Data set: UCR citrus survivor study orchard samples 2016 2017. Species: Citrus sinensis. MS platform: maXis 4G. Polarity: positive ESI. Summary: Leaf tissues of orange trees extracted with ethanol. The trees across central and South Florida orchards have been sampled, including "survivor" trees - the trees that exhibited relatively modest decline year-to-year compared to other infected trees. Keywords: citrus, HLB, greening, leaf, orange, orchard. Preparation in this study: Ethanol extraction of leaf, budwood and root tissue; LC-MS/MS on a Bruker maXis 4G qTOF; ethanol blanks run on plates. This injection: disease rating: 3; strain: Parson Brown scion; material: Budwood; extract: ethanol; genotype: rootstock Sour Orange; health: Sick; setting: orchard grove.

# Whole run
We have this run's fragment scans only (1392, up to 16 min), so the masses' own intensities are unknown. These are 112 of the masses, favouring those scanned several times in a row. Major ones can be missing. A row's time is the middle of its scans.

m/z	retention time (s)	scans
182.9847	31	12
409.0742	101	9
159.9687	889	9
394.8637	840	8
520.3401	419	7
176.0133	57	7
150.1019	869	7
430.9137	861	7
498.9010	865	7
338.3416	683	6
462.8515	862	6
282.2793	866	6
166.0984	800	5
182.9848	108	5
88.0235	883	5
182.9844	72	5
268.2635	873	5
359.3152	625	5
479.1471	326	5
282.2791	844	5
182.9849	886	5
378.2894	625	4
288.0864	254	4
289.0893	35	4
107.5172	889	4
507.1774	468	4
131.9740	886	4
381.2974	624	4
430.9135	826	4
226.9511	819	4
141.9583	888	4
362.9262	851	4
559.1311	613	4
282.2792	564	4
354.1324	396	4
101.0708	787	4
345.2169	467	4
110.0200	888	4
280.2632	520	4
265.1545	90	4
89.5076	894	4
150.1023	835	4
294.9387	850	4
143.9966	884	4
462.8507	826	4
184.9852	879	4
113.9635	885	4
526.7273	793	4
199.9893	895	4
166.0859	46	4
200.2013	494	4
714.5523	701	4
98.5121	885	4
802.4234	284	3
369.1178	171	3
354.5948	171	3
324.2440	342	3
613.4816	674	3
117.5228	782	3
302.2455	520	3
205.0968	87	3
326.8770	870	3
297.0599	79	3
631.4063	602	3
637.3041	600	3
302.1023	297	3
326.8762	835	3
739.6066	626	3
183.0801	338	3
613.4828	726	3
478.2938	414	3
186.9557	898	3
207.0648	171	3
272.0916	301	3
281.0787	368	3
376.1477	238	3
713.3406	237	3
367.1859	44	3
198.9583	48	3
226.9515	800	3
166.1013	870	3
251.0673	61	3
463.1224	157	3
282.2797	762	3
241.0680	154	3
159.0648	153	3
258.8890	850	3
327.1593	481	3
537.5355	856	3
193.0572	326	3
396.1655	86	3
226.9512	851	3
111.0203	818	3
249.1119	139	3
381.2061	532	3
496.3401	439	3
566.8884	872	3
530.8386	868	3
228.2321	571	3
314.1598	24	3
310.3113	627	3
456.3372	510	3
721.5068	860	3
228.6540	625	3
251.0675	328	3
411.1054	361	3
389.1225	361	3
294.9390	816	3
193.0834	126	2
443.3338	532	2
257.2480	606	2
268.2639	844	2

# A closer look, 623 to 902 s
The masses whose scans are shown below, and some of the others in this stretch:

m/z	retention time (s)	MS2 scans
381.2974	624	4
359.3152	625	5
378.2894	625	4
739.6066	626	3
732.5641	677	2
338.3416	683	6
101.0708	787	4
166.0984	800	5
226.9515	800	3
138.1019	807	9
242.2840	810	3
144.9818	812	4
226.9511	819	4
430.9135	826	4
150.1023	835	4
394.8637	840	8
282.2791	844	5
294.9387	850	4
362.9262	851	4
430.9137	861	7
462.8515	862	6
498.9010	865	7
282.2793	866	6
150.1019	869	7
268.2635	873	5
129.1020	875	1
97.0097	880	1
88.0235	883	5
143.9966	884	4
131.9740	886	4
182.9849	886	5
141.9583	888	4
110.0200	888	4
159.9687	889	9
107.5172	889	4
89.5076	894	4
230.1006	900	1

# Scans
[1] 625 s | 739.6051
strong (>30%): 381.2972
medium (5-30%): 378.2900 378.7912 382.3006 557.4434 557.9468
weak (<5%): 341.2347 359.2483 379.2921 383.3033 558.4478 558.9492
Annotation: Composition C42H84NaO8+; not identified further. Estimated probability 0.97.
Assigned peaks:
m/z 557.4434 C32H61O7+

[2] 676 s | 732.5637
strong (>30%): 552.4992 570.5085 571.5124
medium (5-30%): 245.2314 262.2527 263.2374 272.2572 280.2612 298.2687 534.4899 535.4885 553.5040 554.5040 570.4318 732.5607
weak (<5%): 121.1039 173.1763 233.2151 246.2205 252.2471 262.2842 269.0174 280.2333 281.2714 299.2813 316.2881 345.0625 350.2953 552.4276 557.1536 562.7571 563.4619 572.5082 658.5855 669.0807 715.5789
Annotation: Likely formula C40H77NO10 ([M+H]+, ion C40H78NO10+). Estimated probability 0.97.
Assigned peaks:
m/z 732.5607 precursor
m/z 570.5085 C34H68NO5+
m/z 570.4318 C32H60NO7+
m/z 552.4992 C34H66NO4+
m/z 535.4885 C38H63O+
m/z 534.4899 C34H64NO3+
m/z 280.2612 C18H34NO+
m/z 272.2572 C16H34NO2+
m/z 263.2374 C18H31O+
m/z 262.2527 C18H32N+

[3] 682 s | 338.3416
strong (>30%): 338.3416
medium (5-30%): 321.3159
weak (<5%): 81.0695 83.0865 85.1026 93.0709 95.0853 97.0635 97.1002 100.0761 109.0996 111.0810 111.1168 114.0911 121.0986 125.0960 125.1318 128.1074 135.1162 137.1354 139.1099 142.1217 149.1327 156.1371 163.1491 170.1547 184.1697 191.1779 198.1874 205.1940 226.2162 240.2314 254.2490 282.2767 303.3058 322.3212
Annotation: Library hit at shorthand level: FA 22:1 amide | C22H43NO | [M+H]+.
Assigned peaks:
m/z 338.3416 precursor
m/z 321.3159 C22H41O+ (loss of NH3)
m/z 303.3058 C22H39+ (loss of H2O + NH3)
m/z 282.2767 C18H36NO+ (loss of C4H8)
m/z 254.2490 C16H32NO+ (loss of C6H12)
m/z 240.2314 C15H30NO+ (loss of C7H14)
m/z 226.2162 C14H28NO+
m/z 184.1697 C11H22NO+
m/z 170.1547 C10H20NO+
m/z 163.1491 C12H19+
m/z 156.1371 C9H18NO+
m/z 149.1327 C11H17+
m/z 142.1217 C8H16NO+
m/z 135.1162 C10H15+
m/z 128.1074 C7H14NO+
m/z 125.1318 C9H17+
m/z 125.0960 C8H13O+
m/z 114.0911 C6H12NO+
m/z 111.1168 C8H15+
m/z 111.0810 C7H11O+
m/z 109.0996 C8H13+
m/z 100.0761 C5H10NO+
m/z 97.1002 C7H13+
m/z 97.0635 C6H9O+
m/z 95.0853 C7H11+
m/z 93.0709 C7H9+
m/z 83.0865 C6H11+
m/z 81.0695 C6H9+

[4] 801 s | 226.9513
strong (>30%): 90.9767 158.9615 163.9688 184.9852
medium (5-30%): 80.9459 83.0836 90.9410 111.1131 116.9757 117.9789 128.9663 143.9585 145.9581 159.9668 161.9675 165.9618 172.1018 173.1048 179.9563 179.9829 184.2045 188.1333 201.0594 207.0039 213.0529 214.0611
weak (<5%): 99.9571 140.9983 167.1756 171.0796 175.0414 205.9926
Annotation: Likely salt cluster ion. This scan alone may not settle the call. Estimated probability 0.78.

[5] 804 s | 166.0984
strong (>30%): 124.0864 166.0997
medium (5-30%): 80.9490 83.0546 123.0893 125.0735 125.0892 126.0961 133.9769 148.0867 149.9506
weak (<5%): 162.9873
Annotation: Losses from the precursor: H2O to 148.0867. Ranked ion formulas (unconfirmed): C8H12N3O+, score 0.23. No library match.

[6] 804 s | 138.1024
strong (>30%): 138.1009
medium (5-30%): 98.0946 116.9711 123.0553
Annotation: Best ion formula, uncertain: C7H12N3+. This scan alone may not settle the call.

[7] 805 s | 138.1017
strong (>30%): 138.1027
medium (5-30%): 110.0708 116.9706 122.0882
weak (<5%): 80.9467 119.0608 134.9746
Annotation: Best ion formula, uncertain: C7H12N3+. This scan alone may not settle the call.

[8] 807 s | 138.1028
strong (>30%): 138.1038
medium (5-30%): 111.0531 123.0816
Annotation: Composition C7H12N3+; not identified further. This scan alone may not settle the call.

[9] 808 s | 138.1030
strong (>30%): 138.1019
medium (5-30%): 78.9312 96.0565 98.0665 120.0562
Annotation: Likely formula C7H11N3 ([M+H]+, ion C7H12N3+).

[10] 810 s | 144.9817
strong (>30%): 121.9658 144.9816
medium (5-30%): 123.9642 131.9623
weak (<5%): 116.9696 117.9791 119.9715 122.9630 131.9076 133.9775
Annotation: Likely inorganic or metal-containing ion. Estimated probability 0.80.

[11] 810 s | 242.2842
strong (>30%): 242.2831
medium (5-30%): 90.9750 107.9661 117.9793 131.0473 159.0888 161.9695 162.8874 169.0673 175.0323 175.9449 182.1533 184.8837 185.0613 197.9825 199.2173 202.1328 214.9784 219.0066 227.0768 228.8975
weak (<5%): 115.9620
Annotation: Best ion formula, uncertain: C16H36N+.

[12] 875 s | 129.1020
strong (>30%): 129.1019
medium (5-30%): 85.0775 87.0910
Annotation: Likely formula C6H12N2O ([M+H]+, ion C6H13N2O+). Estimated probability 0.96.
Assigned peaks:
m/z 129.1019 precursor
m/z 87.0910 C4H11N2+ (loss of C2H2O)
Candidates for C6H12N2O [M+H]+, with the chance of each:
0.48 1-Acetylpiperazine, CC(=O)N1CCNCC1
0.52 none of these

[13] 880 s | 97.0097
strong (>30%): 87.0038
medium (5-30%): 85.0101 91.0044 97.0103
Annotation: Best ion formula, uncertain: C2H3F2O2+.

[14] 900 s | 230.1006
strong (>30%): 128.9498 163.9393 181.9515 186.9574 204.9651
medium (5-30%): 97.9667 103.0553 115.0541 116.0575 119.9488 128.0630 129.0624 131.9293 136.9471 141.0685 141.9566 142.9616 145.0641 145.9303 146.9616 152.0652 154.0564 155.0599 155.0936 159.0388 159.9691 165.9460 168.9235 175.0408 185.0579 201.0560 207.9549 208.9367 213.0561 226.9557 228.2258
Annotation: No confident formula. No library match.

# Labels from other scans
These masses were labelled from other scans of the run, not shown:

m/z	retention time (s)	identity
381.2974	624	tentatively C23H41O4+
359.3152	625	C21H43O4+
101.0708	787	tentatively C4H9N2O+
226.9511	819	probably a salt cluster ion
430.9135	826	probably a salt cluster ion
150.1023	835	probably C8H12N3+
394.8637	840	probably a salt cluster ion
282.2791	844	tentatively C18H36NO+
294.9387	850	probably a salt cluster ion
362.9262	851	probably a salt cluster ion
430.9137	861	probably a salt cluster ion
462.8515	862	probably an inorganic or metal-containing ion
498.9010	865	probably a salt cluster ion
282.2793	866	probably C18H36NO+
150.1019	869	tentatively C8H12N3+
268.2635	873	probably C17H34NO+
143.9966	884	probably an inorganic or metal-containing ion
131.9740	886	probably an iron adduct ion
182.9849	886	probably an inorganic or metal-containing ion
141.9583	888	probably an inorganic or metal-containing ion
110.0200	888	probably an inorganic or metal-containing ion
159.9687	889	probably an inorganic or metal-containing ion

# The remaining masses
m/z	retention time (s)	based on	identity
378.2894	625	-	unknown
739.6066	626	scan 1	C42H84NaO8+
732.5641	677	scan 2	probably C40H77NO10 [M+H]+
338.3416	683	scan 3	putatively FA 22:1 amide, C22H43NO [M+H]+, usually a lab contaminant
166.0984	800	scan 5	unknown
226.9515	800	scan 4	probably a salt cluster ion
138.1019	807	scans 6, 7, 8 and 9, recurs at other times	probably C7H11N3 [M+H]+ (perhaps background, or a peak's tail)
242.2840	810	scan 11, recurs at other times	tentatively C16H36N+ (perhaps background, or a peak's tail)
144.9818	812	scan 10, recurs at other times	probably an inorganic or metal-containing ion (perhaps background, or a peak's tail)
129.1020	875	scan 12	probably C6H12N2O [M+H]+
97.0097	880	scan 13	tentatively C2H3F2O2+
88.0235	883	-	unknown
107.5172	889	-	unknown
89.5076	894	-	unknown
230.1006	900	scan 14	unknown